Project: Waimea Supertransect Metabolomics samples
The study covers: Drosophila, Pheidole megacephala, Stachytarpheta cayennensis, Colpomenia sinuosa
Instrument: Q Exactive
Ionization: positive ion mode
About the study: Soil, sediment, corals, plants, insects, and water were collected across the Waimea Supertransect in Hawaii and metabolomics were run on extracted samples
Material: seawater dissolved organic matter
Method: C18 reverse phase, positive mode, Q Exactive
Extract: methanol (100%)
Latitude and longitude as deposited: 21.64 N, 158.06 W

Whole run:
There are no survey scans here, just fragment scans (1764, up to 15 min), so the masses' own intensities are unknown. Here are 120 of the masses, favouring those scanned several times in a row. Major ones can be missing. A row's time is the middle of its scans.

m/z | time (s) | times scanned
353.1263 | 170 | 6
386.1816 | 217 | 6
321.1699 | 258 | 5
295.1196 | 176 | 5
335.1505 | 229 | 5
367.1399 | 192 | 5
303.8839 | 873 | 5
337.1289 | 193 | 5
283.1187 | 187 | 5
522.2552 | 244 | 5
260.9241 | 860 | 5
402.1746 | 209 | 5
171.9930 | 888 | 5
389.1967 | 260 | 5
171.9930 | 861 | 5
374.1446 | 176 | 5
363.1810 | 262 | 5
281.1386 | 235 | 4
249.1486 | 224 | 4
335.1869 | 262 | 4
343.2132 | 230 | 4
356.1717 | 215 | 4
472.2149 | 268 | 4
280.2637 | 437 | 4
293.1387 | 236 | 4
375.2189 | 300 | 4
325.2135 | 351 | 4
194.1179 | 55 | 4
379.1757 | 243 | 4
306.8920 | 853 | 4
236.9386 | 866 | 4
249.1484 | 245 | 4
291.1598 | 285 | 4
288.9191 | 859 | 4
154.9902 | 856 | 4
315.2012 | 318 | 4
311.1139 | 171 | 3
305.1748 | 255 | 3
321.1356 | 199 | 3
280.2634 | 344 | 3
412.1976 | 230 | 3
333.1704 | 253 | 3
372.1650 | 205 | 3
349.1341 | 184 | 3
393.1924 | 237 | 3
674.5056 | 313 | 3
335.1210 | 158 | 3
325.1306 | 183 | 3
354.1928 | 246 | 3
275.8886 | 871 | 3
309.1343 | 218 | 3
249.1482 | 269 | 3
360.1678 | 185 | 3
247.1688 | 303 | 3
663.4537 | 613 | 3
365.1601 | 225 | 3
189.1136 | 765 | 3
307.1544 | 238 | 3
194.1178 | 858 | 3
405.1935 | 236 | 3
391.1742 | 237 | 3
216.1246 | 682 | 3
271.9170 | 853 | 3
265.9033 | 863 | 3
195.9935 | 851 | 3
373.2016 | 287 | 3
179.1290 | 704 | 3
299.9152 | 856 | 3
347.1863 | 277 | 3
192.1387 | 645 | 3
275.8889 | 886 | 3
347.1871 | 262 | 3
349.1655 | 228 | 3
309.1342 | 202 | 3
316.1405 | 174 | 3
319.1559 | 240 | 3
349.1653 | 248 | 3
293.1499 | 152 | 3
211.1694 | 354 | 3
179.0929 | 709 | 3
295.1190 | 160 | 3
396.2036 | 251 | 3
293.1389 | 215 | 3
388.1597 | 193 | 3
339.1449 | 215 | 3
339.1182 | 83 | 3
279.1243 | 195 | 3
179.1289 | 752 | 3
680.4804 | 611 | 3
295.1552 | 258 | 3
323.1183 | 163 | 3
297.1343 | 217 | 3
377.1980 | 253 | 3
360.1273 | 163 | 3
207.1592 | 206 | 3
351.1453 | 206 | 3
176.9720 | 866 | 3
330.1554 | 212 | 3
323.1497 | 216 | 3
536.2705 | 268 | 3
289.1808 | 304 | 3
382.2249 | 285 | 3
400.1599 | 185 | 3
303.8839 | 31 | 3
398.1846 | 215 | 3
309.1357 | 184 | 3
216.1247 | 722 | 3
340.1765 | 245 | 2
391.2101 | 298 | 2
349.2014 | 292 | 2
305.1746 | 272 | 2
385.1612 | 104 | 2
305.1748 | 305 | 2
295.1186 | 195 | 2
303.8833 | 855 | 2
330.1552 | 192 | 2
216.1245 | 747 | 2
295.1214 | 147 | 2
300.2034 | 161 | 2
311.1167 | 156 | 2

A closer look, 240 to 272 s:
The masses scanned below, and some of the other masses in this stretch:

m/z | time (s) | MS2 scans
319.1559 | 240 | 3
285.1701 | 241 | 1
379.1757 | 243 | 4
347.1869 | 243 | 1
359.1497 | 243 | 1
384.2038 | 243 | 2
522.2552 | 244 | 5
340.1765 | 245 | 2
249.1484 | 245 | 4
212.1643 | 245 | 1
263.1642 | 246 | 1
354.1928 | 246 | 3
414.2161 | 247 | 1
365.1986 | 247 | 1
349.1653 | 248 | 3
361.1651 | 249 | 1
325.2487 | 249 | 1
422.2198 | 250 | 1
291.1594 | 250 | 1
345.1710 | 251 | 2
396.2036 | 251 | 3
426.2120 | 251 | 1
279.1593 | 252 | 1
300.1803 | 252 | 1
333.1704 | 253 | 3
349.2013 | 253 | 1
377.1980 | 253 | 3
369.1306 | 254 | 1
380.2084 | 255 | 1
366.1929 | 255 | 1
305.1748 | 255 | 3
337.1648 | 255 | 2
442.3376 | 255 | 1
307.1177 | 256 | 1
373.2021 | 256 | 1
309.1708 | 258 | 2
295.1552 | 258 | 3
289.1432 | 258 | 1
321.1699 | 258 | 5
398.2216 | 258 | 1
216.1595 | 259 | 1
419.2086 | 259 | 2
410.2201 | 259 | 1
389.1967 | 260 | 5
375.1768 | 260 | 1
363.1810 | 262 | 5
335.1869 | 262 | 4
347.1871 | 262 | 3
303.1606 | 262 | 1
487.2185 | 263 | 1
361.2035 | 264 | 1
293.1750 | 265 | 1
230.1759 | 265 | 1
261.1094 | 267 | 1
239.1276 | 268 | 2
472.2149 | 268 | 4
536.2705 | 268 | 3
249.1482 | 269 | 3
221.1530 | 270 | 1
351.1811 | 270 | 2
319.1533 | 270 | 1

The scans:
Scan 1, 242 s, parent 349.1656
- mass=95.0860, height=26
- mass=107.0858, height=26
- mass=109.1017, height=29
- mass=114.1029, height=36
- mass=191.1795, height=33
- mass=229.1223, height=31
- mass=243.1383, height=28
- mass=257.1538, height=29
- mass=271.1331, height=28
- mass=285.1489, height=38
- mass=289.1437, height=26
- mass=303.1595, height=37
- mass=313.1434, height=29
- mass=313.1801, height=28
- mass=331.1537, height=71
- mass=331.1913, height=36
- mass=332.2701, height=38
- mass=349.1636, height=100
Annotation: Likely formula C19H24O6 ([M+H]+, ion C19H25O6+). Confidence 0.86.
Peak assignments: m/z 349.1636 C19H25O6+ precursor; m/z 331.1537 C19H23O5+ (loss of H2O); m/z 313.1434 C19H21O4+ (loss of 2 H2O); m/z 303.1595 C18H23O4+ (loss of CH2O2); m/z 289.1437 C17H21O4+ (loss of C2H4O2); m/z 285.1489 C18H21O3+ (loss of CH2O2 + H2O); m/z 271.1331 C17H19O3+ (loss of C2H6O3); m/z 257.1538 C17H21O2+ (loss of C2H4O4); m/z 243.1383 C16H19O2+ (loss of C3H6O4); m/z 229.1223 C15H17O2+ (loss of C4H8O4); m/z 109.1017 C8H13+; m/z 107.0858 C8H11+; m/z 95.0860 C7H11+

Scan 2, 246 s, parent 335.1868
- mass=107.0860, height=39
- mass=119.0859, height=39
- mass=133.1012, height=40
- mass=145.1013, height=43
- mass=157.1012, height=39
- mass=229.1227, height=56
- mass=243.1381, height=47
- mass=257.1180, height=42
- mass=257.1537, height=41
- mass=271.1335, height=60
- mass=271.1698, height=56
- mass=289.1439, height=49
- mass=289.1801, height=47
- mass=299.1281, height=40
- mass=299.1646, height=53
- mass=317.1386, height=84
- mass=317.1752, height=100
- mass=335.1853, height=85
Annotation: Composition C19H27O5+; not identified further. Confidence 1.00.
Peak assignments: m/z 335.1853 C19H27O5+ precursor; m/z 317.1752 C19H25O4+ (loss of H2O); m/z 299.1646 C19H23O3+ (loss of 2 H2O); m/z 289.1801 C18H25O3+ (loss of CH2O2); m/z 289.1439 C17H21O4+ (loss of C2H6O); m/z 271.1698 C18H23O2+ (loss of CH2O2 + H2O); m/z 271.1335 C17H19O3+; m/z 257.1537 C17H21O2+ (loss of C2H6O3); m/z 257.1180 C16H17O3+; m/z 243.1381 C16H19O2+ (loss of C3H8O3); m/z 229.1227 C15H17O2+ (loss of C4H10O3); m/z 157.1012 C12H13+ (loss of C7H14O5); m/z 145.1013 C11H13+ (loss of C8H14O5); m/z 133.1012 C10H13+; m/z 119.0859 C9H11+; m/z 107.0860 C8H11+

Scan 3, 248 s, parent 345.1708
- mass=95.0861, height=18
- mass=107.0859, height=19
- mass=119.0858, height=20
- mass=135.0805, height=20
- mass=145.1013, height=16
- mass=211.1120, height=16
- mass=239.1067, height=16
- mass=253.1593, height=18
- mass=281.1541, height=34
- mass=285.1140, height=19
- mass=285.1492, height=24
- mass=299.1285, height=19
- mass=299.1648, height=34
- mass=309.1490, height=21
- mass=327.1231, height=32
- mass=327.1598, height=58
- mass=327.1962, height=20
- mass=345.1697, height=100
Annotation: Composition C20H25O5+; not identified further. Confidence 1.00.
Peak assignments: m/z 345.1697 C20H25O5+ precursor; m/z 327.1598 C20H23O4+ (loss of H2O); m/z 309.1490 C20H21O3+ (loss of 2 H2O); m/z 299.1648 C19H23O3+ (loss of CH2O2); m/z 299.1285 C18H19O4+ (loss of C2H6O); m/z 285.1492 C18H21O3+ (loss of C2H4O2); m/z 285.1140 C17H17O4+ (loss of C3H8O); m/z 281.1541 C19H21O2+ (loss of CH2O2 + H2O); m/z 253.1593 C18H21O+ (loss of C2H4O4); m/z 239.1067 C16H15O2+ (loss of C4H10O3); m/z 211.1120 C15H15O+ (loss of C5H10O4); m/z 145.1013 C11H13+; m/z 135.0805 C9H11O+; m/z 119.0858 C9H11+; m/z 107.0859 C8H11+; m/z 95.0861 C7H11+

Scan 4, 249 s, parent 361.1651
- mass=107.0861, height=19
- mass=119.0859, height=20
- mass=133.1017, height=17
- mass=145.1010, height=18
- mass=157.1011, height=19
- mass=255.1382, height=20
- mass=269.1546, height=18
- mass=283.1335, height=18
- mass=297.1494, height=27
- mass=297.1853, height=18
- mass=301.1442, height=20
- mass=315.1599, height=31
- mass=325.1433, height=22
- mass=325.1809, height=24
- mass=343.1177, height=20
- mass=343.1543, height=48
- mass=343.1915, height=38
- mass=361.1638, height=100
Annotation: Likely formula C20H24O6 ([M+H]+, ion C20H25O6+). Confidence 0.74.
Peak assignments: m/z 361.1638 C20H25O6+ precursor; m/z 343.1543 C20H23O5+ (loss of H2O); m/z 325.1433 C20H21O4+ (loss of 2 H2O); m/z 315.1599 C19H23O4+ (loss of CH2O2); m/z 301.1442 C18H21O4+ (loss of C2H4O2); m/z 297.1494 C19H21O3+ (loss of CH2O2 + H2O); m/z 283.1335 C18H19O3+ (loss of C2H6O3); m/z 269.1546 C18H21O2+ (loss of C2H4O4); m/z 255.1382 C17H19O2+ (loss of C3H6O4); m/z 157.1011 C12H13+; m/z 145.1010 C11H13+; m/z 133.1017 C10H13+; m/z 119.0859 C9H11+; m/z 107.0861 C8H11+

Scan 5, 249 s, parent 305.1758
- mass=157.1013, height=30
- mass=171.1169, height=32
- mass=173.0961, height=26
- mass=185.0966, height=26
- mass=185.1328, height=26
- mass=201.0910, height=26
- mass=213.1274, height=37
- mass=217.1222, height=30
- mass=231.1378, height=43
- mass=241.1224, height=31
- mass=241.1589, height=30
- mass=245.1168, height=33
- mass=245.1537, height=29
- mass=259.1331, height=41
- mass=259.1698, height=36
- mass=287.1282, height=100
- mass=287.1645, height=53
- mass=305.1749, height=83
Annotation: Composition C18H25O4+; not identified further. Confidence 1.00.
Peak assignments: m/z 305.1749 C18H25O4+ precursor; m/z 287.1645 C18H23O3+ (loss of H2O); m/z 259.1698 C17H23O2+ (loss of CH2O2); m/z 259.1331 C16H19O3+ (loss of C2H6O); m/z 245.1537 C16H21O2+ (loss of C2H4O2); m/z 245.1168 C15H17O3+ (loss of C3H8O); m/z 241.1589 C17H21O+ (loss of CH2O2 + H2O); m/z 241.1224 C16H17O2+; m/z 231.1378 C15H19O2+ (loss of C3H6O2); m/z 217.1222 C14H17O2+ (loss of C4H8O2); m/z 213.1274 C15H17O+ (loss of C3H8O3); m/z 201.0910 C13H13O2+ (loss of C5H12O2); m/z 185.1328 C14H17+ (loss of C4H8O4); m/z 185.0966 C13H13O+ (loss of C5H12O3); m/z 173.0961 C12H13O+ (loss of C6H12O3); m/z 171.1169 C13H15+ (loss of C5H10O4); m/z 157.1013 C12H13+ (loss of C6H12O4)

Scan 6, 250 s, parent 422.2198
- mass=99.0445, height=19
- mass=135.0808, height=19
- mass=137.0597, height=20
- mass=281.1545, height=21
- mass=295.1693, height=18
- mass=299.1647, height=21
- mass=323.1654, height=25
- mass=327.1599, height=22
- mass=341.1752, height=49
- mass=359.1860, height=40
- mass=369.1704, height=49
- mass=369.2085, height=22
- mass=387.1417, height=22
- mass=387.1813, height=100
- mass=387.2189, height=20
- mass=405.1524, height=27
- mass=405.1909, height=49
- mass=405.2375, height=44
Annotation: Likely formula C22H28O7 ([M+NH4]+, ion C22H32NO7+). Confidence 0.92.
Peak assignments: m/z 405.1909 C22H29O7+ (loss of NH3); m/z 387.1813 C22H27O6+ (loss of H2O + NH3); m/z 369.1704 C22H25O5+ (loss of 2 H2O + NH3); m/z 359.1860 C21H27O5+ (loss of CH5NO2); m/z 341.1752 C21H25O4+; m/z 327.1599 C20H23O4+; m/z 323.1654 C21H23O3+; m/z 299.1647 C19H23O3+ (loss of C3H9NO4); m/z 295.1693 C20H23O2+; m/z 281.1545 C19H21O2+; m/z 137.0597 C8H9O2+; m/z 135.0808 C9H11O+; m/z 99.0445 C5H7O2+

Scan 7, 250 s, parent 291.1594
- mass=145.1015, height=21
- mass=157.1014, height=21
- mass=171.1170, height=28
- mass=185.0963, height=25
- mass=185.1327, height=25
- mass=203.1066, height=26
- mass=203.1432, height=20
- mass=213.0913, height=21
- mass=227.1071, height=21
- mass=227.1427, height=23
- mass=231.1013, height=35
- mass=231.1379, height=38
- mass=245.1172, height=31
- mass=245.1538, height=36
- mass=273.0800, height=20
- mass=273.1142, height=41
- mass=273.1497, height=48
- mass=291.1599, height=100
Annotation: Composition C17H23O4+; not identified further. May be an in-source fragment. Confidence 1.00.
Peak assignments: m/z 291.1599 C17H23O4+ precursor; m/z 273.1497 C17H21O3+ (loss of H2O); m/z 245.1538 C16H21O2+ (loss of CH2O2); m/z 245.1172 C15H17O3+ (loss of C2H6O); m/z 231.1379 C15H19O2+ (loss of C2H4O2); m/z 231.1013 C14H15O3+ (loss of C3H8O); m/z 227.1427 C16H19O+ (loss of CH2O2 + H2O); m/z 227.1071 C15H15O2+; m/z 213.0913 C14H13O2+; m/z 203.1432 C14H19O+ (loss of C3H4O3); m/z 203.1066 C13H15O2+ (loss of C4H8O2); m/z 185.1327 C14H17+ (loss of C3H6O4); m/z 185.0963 C13H13O+ (loss of C4H10O3); m/z 171.1170 C13H15+ (loss of C4H8O4); m/z 157.1014 C12H13+ (loss of C5H10O4); m/z 145.1015 C11H13+ (loss of C6H10O4)

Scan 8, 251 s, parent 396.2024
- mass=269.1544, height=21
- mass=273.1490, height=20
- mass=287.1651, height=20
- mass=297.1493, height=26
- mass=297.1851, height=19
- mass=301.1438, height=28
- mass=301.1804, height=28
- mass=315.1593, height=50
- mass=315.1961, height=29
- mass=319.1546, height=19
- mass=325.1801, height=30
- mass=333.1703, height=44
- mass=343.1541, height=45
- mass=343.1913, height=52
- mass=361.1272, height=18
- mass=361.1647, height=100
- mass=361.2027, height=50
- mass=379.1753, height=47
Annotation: Likely formula C20H26O7 ([M+NH4]+, ion C20H30NO7+). Confidence 0.91.
Peak assignments: m/z 379.1753 C20H27O7+ (loss of NH3); m/z 361.1647 C20H25O6+ (loss of H2O + NH3); m/z 343.1541 C20H23O5+ (loss of 2 H2O + NH3); m/z 333.1703 C19H25O5+ (loss of CH5NO2); m/z 319.1546 C18H23O5+ (loss of C2H7NO2); m/z 315.1593 C19H23O4+; m/z 301.1804 C19H25O3+ (loss of CH5NO4); m/z 301.1438 C18H21O4+; m/z 297.1493 C19H21O3+; m/z 287.1651 C18H23O3+ (loss of C2H7NO4); m/z 273.1490 C17H21O3+ (loss of C3H9NO4); m/z 269.1544 C18H21O2+

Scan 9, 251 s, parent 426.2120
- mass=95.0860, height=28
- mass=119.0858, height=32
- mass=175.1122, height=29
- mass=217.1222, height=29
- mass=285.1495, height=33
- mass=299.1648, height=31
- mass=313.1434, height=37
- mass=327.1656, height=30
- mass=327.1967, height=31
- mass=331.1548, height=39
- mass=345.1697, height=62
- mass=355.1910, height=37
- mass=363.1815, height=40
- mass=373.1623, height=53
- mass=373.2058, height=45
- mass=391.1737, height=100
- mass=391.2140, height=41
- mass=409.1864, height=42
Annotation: Likely formula C21H28O8 ([M+NH4]+, ion C21H32NO8+). Confidence 0.94.
Peak assignments: m/z 409.1864 C21H29O8+ (loss of NH3); m/z 363.1815 C20H27O6+ (loss of CH5NO2); m/z 345.1697 C20H25O5+; m/z 331.1548 C19H23O5+; m/z 313.1434 C19H21O4+; m/z 299.1648 C19H23O3+; m/z 285.1495 C18H21O3+; m/z 217.1222 C14H17O2+; m/z 175.1122 C12H15O+; m/z 119.0858 C9H11+; m/z 95.0860 C7H11+

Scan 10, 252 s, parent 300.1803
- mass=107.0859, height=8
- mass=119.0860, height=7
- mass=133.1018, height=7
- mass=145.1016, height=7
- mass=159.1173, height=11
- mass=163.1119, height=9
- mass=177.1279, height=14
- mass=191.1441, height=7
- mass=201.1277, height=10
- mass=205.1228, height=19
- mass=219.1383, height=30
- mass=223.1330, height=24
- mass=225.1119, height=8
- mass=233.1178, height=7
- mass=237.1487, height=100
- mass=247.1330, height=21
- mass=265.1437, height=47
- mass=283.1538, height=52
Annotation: Level 3: related to the [M+NH4]+ ion of 3-[4-methyl-1-(2-methylpropanoyl)-3-oxocyclohexyl]butanoic acid, CC(C)C(=O)C1(C(C)CC(=O)O)CCC(C)C(=O)C1, with +O -H2 (+13.9793 Da). (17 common, 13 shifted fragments) So [M+NH4]+ of C15H22O5. The scaffold is a hypothesis.
Peak assignments: m/z 283.1538 C15H23O5+ (loss of NH3); m/z 265.1437 C15H21O4+ (loss of H2O + NH3); m/z 247.1330 C15H19O3+ (loss of 2 H2O + NH3); m/z 237.1487 C14H21O3+ (loss of CH5NO2); m/z 219.1383 C14H19O2+; m/z 205.1228 C13H17O2+; m/z 201.1277 C14H17O+; m/z 191.1441 C13H19O+ (loss of C2H7NO4); m/z 177.1279 C12H17O+ (loss of C3H9NO4); m/z 163.1119 C11H15O+ (loss of C4H11NO4); m/z 145.1016 C11H13+; m/z 133.1018 C10H13+ (loss of C5H13NO5); m/z 119.0860 C9H11+ (loss of C6H15NO5); m/z 107.0859 C8H11+ (loss of C7H15NO5)

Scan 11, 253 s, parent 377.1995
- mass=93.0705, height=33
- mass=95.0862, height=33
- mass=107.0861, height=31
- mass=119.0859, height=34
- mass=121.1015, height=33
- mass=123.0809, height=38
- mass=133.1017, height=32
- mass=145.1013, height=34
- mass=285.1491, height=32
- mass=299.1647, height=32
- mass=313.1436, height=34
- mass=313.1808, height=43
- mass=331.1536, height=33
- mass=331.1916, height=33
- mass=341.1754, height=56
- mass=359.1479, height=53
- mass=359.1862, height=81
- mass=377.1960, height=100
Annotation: Ion formula probably C21H29O6+. Confidence 0.76.
Peak assignments: m/z 377.1960 C21H29O6+ precursor; m/z 359.1862 C21H27O5+ (loss of H2O); m/z 341.1754 C21H25O4+ (loss of 2 H2O); m/z 331.1916 C20H27O4+ (loss of CH2O2); m/z 331.1536 C19H23O5+ (loss of C2H6O); m/z 313.1808 C20H25O3+ (loss of CH2O2 + H2O); m/z 313.1436 C19H21O4+; m/z 299.1647 C19H23O3+ (loss of C2H6O3); m/z 285.1491 C18H21O3+ (loss of C3H8O3); m/z 145.1013 C11H13+; m/z 133.1017 C10H13+; m/z 123.0809 C8H11O+; m/z 121.1015 C9H13+; m/z 119.0859 C9H11+; m/z 107.0861 C8H11+; m/z 95.0862 C7H11+; m/z 93.0705 C7H9+

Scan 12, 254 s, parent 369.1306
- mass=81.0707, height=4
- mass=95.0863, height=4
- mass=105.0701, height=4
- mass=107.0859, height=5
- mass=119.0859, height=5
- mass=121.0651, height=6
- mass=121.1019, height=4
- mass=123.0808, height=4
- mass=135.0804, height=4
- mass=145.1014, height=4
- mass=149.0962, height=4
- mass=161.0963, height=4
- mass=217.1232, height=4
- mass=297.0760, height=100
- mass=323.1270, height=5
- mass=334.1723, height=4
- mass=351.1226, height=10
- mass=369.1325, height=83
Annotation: Ion formula probably C19H22NaO6+.

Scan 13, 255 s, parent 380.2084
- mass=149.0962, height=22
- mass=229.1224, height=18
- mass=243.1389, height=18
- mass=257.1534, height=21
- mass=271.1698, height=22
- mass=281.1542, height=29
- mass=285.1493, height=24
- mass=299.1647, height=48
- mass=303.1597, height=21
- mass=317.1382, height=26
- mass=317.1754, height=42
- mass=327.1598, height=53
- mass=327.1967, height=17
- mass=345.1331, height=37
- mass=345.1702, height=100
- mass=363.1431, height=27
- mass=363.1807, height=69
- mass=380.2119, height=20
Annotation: Likely formula C20H26O6 ([M+NH4]+, ion C20H30NO6+). Confidence 0.95.
Peak assignments: m/z 380.2119 C20H30NO6+ precursor; m/z 363.1807 C20H27O6+ (loss of NH3); m/z 345.1702 C20H25O5+ (loss of H2O + NH3); m/z 327.1598 C20H23O4+ (loss of 2 H2O + NH3); m/z 317.1754 C19H25O4+ (loss of CH5NO2); m/z 317.1382 C18H21O5+; m/z 303.1597 C18H23O4+ (loss of C2H7NO2); m/z 299.1647 C19H23O3+; m/z 285.1493 C18H21O3+; m/z 281.1542 C19H21O2+; m/z 271.1698 C18H23O2+ (loss of C2H7NO4); m/z 257.1534 C17H21O2+ (loss of C3H9NO4); m/z 243.1389 C16H19O2+ (loss of C4H11NO4); m/z 229.1224 C15H17O2+ (loss of C5H13NO4); m/z 149.0962 C10H13O+

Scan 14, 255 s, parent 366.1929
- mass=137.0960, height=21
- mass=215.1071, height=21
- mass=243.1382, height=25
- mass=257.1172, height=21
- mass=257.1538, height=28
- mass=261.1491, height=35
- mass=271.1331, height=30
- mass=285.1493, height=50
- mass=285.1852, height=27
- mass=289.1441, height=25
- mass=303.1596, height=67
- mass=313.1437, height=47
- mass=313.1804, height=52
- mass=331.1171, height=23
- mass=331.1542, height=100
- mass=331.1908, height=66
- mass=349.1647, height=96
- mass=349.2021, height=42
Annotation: Likely formula C19H24O6 ([M+NH4]+, ion C19H28NO6+). Confidence 0.94.
Peak assignments: m/z 349.1647 C19H25O6+ (loss of NH3); m/z 331.1542 C19H23O5+ (loss of H2O + NH3); m/z 313.1437 C19H21O4+ (loss of 2 H2O + NH3); m/z 303.1596 C18H23O4+ (loss of CH5NO2); m/z 289.1441 C17H21O4+ (loss of C2H7NO2); m/z 285.1493 C18H21O3+; m/z 271.1331 C17H19O3+; m/z 261.1491 C16H21O3+ (loss of C3H7NO3); m/z 257.1538 C17H21O2+ (loss of C2H7NO4); m/z 257.1172 C16H17O3+; m/z 243.1382 C16H19O2+ (loss of C3H9NO4); m/z 215.1071 C14H15O2+ (loss of C5H13NO4); m/z 137.0960 C9H13O+

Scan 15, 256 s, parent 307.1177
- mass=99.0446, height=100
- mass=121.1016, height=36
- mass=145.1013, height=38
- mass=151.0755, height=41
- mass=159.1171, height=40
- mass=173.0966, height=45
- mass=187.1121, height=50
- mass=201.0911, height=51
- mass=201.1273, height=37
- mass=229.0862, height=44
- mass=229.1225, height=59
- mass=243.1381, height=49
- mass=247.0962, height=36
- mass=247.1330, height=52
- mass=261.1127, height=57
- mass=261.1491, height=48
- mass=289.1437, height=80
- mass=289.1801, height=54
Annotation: Composition C16H19O6+; not identified further. Confidence 0.98.
Peak assignments: m/z 261.1127 C15H17O4+ (loss of CH2O2); m/z 247.0962 C14H15O4+ (loss of C2H4O2); m/z 229.1225 C15H17O2+ (loss of CH2O4); m/z 229.0862 C14H13O3+ (loss of C2H6O3); m/z 201.1273 C14H17O+ (loss of C2H2O5); m/z 201.0911 C13H13O2+ (loss of C3H6O4); m/z 187.1121 C13H15O+ (loss of C3H4O5); m/z 173.0966 C12H13O+ (loss of C4H6O5); m/z 159.1171 C12H15+ (loss of C4H4O6); m/z 151.0755 C9H11O2+ (loss of C7H8O4); m/z 145.1013 C11H13+ (loss of C5H6O6); m/z 121.1016 C9H13+ (loss of C7H6O6); m/z 99.0446 C5H7O2+

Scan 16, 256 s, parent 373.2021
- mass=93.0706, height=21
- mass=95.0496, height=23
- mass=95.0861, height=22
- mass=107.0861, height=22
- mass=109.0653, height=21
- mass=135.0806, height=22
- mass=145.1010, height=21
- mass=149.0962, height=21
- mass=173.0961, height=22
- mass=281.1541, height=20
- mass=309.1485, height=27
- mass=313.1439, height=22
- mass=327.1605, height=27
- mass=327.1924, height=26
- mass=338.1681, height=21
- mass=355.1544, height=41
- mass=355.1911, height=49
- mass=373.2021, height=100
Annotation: Ion formula probably C22H29O5+. Confidence 0.79.
Peak assignments: m/z 373.2021 C22H29O5+ precursor; m/z 355.1911 C22H27O4+ (loss of H2O); m/z 327.1605 C20H23O4+ (loss of C2H6O); m/z 313.1439 C19H21O4+ (loss of C3H8O); m/z 309.1485 C20H21O3+; m/z 281.1541 C19H21O2+ (loss of C3H8O3); m/z 173.0961 C12H13O+; m/z 149.0962 C10H13O+; m/z 145.1010 C11H13+; m/z 135.0806 C9H11O+; m/z 109.0653 C7H9O+; m/z 107.0861 C8H11+; m/z 95.0861 C7H11+; m/z 95.0496 C6H7O+; m/z 93.0706 C7H9+

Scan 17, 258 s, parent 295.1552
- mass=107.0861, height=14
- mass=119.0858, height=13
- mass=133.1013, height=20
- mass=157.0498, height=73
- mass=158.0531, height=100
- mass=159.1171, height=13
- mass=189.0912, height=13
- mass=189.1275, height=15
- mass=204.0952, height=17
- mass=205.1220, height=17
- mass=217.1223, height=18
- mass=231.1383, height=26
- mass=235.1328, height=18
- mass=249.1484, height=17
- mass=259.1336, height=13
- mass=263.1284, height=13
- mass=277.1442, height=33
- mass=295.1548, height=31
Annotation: Ion formula probably C16H23O5+. Confidence 0.65.
Peak assignments: m/z 295.1548 C16H23O5+ precursor; m/z 277.1442 C16H21O4+ (loss of H2O); m/z 263.1284 C15H19O4+ (loss of CH4O); m/z 259.1336 C16H19O3+ (loss of 2 H2O); m/z 249.1484 C15H21O3+ (loss of CH2O2); m/z 235.1328 C14H19O3+ (loss of C2H4O2); m/z 231.1383 C15H19O2+ (loss of CH2O2 + H2O); m/z 217.1223 C14H17O2+ (loss of C2H6O3); m/z 205.1220 C13H17O2+ (loss of C3H6O3); m/z 204.0952 C16H12+•; m/z 189.1275 C13H17O+ (loss of C3H6O4); m/z 189.0912 C12H13O2+ (loss of C4H10O3); m/z 159.1171 C12H15+ (loss of C4H8O5); m/z 157.0498 C7H9O4+ (loss of C9H14O); m/z 133.1013 C10H13+ (loss of C6H10O5); m/z 119.0858 C9H11+ (loss of C7H12O5); m/z 107.0861 C8H11+ (loss of C8H12O5)

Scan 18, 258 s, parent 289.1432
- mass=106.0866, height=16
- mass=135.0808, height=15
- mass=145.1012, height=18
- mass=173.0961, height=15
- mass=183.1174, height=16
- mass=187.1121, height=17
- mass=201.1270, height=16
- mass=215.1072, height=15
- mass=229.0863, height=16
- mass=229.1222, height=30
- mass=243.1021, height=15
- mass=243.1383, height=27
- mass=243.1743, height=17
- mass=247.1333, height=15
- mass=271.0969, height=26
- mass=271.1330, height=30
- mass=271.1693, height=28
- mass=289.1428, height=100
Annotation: Composition C17H21O4+; not identified further. Confidence 1.00.
Peak assignments: m/z 289.1428 C17H21O4+ precursor; m/z 271.1330 C17H19O3+ (loss of H2O); m/z 247.1333 C15H19O3+ (loss of C2H2O); m/z 243.1383 C16H19O2+ (loss of CH2O2); m/z 243.1021 C15H15O3+ (loss of C2H6O); m/z 229.1222 C15H17O2+ (loss of C2H4O2); m/z 229.0863 C14H13O3+ (loss of C3H8O); m/z 215.1072 C14H15O2+ (loss of C3H6O2); m/z 201.1270 C14H17O+ (loss of C3H4O3); m/z 187.1121 C13H15O+ (loss of C4H6O3); m/z 183.1174 C14H15+ (loss of C3H6O4); m/z 173.0961 C12H13O+ (loss of C5H8O3); m/z 145.1012 C11H13+ (loss of C6H8O4); m/z 135.0808 C9H11O+ (loss of C8H10O3)

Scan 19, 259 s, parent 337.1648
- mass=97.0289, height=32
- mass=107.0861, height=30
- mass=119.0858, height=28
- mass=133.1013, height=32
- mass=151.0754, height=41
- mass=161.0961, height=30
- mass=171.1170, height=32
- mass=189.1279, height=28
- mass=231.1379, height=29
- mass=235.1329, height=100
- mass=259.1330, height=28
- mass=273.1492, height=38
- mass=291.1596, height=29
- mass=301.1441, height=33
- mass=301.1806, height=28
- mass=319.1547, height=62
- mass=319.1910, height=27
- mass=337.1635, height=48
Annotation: Composition C18H25O6+; not identified further. Confidence 1.00.
Peak assignments: m/z 337.1635 C18H25O6+ precursor; m/z 319.1547 C18H23O5+ (loss of H2O); m/z 301.1441 C18H21O4+ (loss of 2 H2O); m/z 291.1596 C17H23O4+ (loss of CH2O2); m/z 273.1492 C17H21O3+ (loss of CH2O2 + H2O); m/z 259.1330 C16H19O3+ (loss of C2H6O3); m/z 235.1329 C14H19O3+ (loss of C4H6O3); m/z 231.1379 C15H19O2+ (loss of C3H6O4); m/z 189.1279 C13H17O+ (loss of C5H8O5); m/z 171.1170 C13H15+ (loss of C5H10O6); m/z 161.0961 C11H13O+ (loss of C7H12O5); m/z 151.0754 C9H11O2+ (loss of C9H14O4); m/z 133.1013 C10H13+; m/z 119.0858 C9H11+; m/z 107.0861 C8H11+; m/z 97.0289 C5H5O2+

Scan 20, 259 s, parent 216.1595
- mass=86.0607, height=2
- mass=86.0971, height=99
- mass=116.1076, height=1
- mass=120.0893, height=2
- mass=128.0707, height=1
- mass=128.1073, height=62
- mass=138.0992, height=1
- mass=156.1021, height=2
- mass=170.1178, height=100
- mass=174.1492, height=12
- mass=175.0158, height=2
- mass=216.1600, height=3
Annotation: Neutral formula C11H21NO3 ([M+H]+); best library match Ethyl 3-(N-butylacetamido)propionate, SMILES CCCCN(CCC(=O)OCC)C(C)=O. Isomers are not excluded.
Peak assignments: m/z 216.1600 C11H22NO3+ precursor; m/z 174.1492 C9H20NO2+ (loss of C2H2O); m/z 170.1178 C9H16NO2+ (loss of C2H6O); m/z 128.1073 C7H14NO+ (loss of C4H8O2); m/z 116.1076 C6H14NO+ (loss of C5H8O2); m/z 86.0971 C5H12N+ (loss of C6H10O3)

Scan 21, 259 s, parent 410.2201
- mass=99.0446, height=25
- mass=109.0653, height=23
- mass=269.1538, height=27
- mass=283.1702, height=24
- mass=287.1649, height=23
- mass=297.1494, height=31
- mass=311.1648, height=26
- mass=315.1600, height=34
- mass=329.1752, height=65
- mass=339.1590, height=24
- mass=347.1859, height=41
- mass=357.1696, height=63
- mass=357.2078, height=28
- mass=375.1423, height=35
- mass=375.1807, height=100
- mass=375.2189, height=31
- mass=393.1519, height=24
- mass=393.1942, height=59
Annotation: Likely formula C21H28O7 ([M+NH4]+, ion C21H32NO7+). Confidence 0.97.
Peak assignments: m/z 393.1942 C21H29O7+ (loss of NH3); m/z 375.1807 C21H27O6+ (loss of H2O + NH3); m/z 357.1696 C21H25O5+ (loss of 2 H2O + NH3); m/z 347.1859 C20H27O5+ (loss of CH5NO2); m/z 339.1590 C21H23O4+; m/z 329.1752 C20H25O4+; m/z 315.1600 C19H23O4+; m/z 311.1648 C20H23O3+; m/z 297.1494 C19H21O3+; m/z 287.1649 C18H23O3+ (loss of C3H9NO4); m/z 283.1702 C19H23O2+; m/z 269.1538 C18H21O2+; m/z 109.0653 C7H9O+; m/z 99.0446 C5H7O2+

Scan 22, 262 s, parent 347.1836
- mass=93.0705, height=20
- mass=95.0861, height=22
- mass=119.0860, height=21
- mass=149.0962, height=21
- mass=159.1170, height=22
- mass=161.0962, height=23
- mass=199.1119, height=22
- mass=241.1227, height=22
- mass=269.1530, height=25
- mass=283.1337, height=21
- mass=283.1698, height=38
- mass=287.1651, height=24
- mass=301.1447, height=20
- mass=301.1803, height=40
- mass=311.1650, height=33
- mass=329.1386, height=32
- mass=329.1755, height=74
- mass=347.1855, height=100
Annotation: Composition C20H27O5+; not identified further. Confidence 1.00.
Peak assignments: m/z 347.1855 C20H27O5+ precursor; m/z 329.1755 C20H25O4+ (loss of H2O); m/z 311.1650 C20H23O3+ (loss of 2 H2O); m/z 301.1803 C19H25O3+ (loss of CH2O2); m/z 301.1447 C18H21O4+ (loss of C2H6O); m/z 287.1651 C18H23O3+ (loss of C2H4O2); m/z 283.1698 C19H23O2+ (loss of CH2O2 + H2O); m/z 283.1337 C18H19O3+; m/z 241.1227 C16H17O2+ (loss of C4H10O3); m/z 199.1119 C14H15O+ (loss of C6H12O4); m/z 161.0962 C11H13O+ (loss of C9H14O4); m/z 159.1170 C12H15+ (loss of C8H12O5); m/z 149.0962 C10H13O+ (loss of C10H14O4); m/z 119.0860 C9H11+; m/z 95.0861 C7H11+; m/z 93.0705 C7H9+

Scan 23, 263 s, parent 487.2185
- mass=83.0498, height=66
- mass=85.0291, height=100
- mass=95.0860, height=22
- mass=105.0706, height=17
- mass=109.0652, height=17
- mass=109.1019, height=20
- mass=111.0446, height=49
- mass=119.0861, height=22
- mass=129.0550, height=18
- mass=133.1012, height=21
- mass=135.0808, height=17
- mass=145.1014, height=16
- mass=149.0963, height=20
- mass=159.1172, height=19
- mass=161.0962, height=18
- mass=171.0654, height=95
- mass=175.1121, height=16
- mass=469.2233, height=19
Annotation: Ion formula probably C23H35O11+. Confidence 0.79.
Peak assignments: m/z 175.1121 C12H15O+; m/z 171.0654 C8H11O4+; m/z 161.0962 C11H13O+; m/z 159.1172 C12H15+; m/z 149.0963 C10H13O+; m/z 145.1014 C11H13+; m/z 135.0808 C9H11O+; m/z 133.1012 C10H13+; m/z 129.0550 C6H9O3+; m/z 119.0861 C9H11+; m/z 111.0446 C6H7O2+; m/z 109.1019 C8H13+; m/z 109.0652 C7H9O+; m/z 105.0706 C8H9+; m/z 95.0860 C7H11+; m/z 85.0291 C4H5O2+; m/z 83.0498 C5H7O+

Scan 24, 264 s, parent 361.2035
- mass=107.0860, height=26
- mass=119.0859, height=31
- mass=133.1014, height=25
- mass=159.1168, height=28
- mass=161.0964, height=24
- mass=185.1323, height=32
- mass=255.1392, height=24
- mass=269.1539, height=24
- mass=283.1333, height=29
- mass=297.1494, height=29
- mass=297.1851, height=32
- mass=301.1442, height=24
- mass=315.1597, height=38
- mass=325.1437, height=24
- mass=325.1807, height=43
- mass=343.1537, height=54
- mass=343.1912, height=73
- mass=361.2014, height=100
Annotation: Composition C21H29O5+; not identified further. Confidence 1.00.
Peak assignments: m/z 361.2014 C21H29O5+ precursor; m/z 343.1912 C21H27O4+ (loss of H2O); m/z 325.1807 C21H25O3+ (loss of 2 H2O); m/z 315.1597 C19H23O4+ (loss of C2H6O); m/z 301.1442 C18H21O4+ (loss of C3H8O); m/z 297.1851 C20H25O2+ (loss of CH2O2 + H2O); m/z 297.1494 C19H21O3+; m/z 283.1333 C18H19O3+; m/z 269.1539 C18H21O2+ (loss of C3H8O3); m/z 255.1392 C17H19O2+ (loss of C4H10O3); m/z 185.1323 C14H17+ (loss of C7H12O5); m/z 161.0964 C11H13O+; m/z 159.1168 C12H15+; m/z 133.1014 C10H13+; m/z 119.0859 C9H11+; m/z 107.0860 C8H11+

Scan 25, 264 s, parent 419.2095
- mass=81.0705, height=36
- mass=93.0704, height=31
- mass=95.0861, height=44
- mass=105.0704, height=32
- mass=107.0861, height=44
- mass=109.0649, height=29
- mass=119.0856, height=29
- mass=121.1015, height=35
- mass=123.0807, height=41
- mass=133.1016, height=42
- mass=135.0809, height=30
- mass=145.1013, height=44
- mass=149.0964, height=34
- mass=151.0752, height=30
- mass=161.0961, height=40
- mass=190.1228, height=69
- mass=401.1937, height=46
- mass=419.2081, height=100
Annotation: Likely formula C23H30O7 ([M+H]+, ion C23H31O7+). A better scan would help confirm this. Confidence 0.76.
Peak assignments: m/z 419.2081 C23H31O7+ precursor; m/z 161.0961 C11H13O+; m/z 151.0752 C9H11O2+; m/z 149.0964 C10H13O+; m/z 145.1013 C11H13+; m/z 135.0809 C9H11O+; m/z 133.1016 C10H13+; m/z 123.0807 C8H11O+; m/z 121.1015 C9H13+; m/z 119.0856 C9H11+; m/z 109.0649 C7H9O+; m/z 107.0861 C8H11+; m/z 105.0704 C8H9+; m/z 95.0861 C7H11+; m/z 93.0704 C7H9+; m/z 81.0705 C6H9+

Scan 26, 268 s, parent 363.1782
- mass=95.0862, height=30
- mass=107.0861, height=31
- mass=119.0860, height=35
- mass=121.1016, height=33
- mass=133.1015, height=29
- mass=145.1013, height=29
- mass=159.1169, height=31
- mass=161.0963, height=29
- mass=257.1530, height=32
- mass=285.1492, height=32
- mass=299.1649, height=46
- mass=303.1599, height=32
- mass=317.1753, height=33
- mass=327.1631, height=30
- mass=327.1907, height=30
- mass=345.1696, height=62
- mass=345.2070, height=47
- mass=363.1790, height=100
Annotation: Likely formula C20H26O6 ([M+H]+, ion C20H27O6+). Confidence 0.93.
Peak assignments: m/z 363.1790 C20H27O6+ precursor; m/z 345.1696 C20H25O5+ (loss of H2O); m/z 317.1753 C19H25O4+ (loss of CH2O2); m/z 303.1599 C18H23O4+ (loss of C2H4O2); m/z 299.1649 C19H23O3+ (loss of CH2O2 + H2O); m/z 285.1492 C18H21O3+ (loss of C2H6O3); m/z 161.0963 C11H13O+; m/z 159.1169 C12H15+; m/z 145.1013 C11H13+; m/z 133.1015 C10H13+; m/z 121.1016 C9H13+; m/z 119.0860 C9H11+; m/z 107.0861 C8H11+; m/z 95.0862 C7H11+

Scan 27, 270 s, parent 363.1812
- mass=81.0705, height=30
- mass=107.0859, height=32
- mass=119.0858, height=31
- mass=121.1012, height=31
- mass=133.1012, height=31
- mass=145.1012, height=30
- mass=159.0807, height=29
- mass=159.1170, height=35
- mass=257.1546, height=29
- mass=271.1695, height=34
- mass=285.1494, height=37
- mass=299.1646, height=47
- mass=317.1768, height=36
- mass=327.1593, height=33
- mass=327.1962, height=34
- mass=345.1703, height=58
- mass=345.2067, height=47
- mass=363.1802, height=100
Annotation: Likely formula C20H26O6 ([M+H]+, ion C20H27O6+). Confidence 0.71.
Peak assignments: m/z 363.1802 C20H27O6+ precursor; m/z 345.1703 C20H25O5+ (loss of H2O); m/z 327.1593 C20H23O4+ (loss of 2 H2O); m/z 317.1768 C19H25O4+ (loss of CH2O2); m/z 299.1646 C19H23O3+ (loss of CH2O2 + H2O); m/z 285.1494 C18H21O3+ (loss of C2H6O3); m/z 271.1695 C18H23O2+ (loss of C2H4O4); m/z 257.1546 C17H21O2+ (loss of C3H6O4); m/z 159.1170 C12H15+; m/z 159.0807 C11H11O+; m/z 145.1012 C11H13+; m/z 133.1012 C10H13+; m/z 121.1012 C9H13+; m/z 119.0858 C9H11+; m/z 107.0859 C8H11+; m/z 81.0705 C6H9+

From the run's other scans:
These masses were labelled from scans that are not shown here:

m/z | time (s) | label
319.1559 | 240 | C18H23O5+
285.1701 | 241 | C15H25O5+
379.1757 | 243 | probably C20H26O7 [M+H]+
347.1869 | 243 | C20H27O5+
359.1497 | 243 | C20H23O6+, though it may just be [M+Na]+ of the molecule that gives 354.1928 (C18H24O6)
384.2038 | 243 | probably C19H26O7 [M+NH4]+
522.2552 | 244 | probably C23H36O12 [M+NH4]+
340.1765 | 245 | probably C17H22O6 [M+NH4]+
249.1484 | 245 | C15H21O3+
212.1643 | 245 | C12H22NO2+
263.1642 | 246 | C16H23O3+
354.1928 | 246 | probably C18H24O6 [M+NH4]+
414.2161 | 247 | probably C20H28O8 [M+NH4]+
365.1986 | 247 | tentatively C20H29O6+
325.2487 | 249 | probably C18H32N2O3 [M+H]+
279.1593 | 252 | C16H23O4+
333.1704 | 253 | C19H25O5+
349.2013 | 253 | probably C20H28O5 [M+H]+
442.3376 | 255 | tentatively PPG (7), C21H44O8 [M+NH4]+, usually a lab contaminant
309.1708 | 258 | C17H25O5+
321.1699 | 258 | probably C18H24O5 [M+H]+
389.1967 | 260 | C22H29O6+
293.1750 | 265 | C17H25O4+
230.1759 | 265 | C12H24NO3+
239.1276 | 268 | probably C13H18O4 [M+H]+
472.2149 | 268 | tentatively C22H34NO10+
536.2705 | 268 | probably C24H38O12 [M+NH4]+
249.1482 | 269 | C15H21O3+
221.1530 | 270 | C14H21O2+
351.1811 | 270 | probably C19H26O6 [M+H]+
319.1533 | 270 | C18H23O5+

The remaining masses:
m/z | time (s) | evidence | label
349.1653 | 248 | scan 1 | probably C19H24O6 [M+H]+
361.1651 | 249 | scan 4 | probably C20H24O6 [M+H]+
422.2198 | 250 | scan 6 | probably C22H28O7 [M+NH4]+
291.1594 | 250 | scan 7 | C17H23O4+
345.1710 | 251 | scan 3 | C20H25O5+
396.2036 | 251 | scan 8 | probably C20H26O7 [M+NH4]+
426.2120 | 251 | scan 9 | probably C21H28O8 [M+NH4]+
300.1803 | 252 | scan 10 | probably C15H22O5 [M+NH4]+
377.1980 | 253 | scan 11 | tentatively C21H29O6+
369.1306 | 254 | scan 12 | tentatively C19H22NaO6+
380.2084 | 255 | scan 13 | probably C20H26O6 [M+NH4]+
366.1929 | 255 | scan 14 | probably C19H24O6 [M+NH4]+
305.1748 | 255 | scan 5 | C18H25O4+
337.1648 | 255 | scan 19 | C18H25O6+
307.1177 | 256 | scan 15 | C16H19O6+
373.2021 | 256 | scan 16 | tentatively C22H29O5+
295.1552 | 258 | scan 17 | tentatively C16H23O5+
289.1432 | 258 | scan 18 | C17H21O4+
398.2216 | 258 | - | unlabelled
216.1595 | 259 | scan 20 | putatively Ethyl 3-(N-butylacetamido)propionate, C11H21NO3 [M+H]+
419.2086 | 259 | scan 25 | probably C23H30O7 [M+H]+
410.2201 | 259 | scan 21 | probably C21H28O7 [M+NH4]+
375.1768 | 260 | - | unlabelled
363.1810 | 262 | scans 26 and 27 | probably C20H26O6 [M+H]+
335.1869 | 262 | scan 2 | C19H27O5+
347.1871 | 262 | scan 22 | C20H27O5+
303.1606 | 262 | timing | probably [M+H-H2O]+ of the molecule that gives 321.1699 (C18H24O5)
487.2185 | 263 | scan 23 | tentatively C23H35O11+
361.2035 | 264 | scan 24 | C21H29O5+
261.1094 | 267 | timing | probably [M+Na]+ of the molecule that gives 239.1276 (C13H18O4)

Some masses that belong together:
- At 258 s, 2 masses probably come from one molecule, C18H24O5: 321.1699 [M+H]+ and 303.1606 [M+H-H2O]+.
- At 268 s, 2 masses probably come from one molecule, C13H18O4: 239.1276 [M+H]+ and 261.1094 [M+Na]+.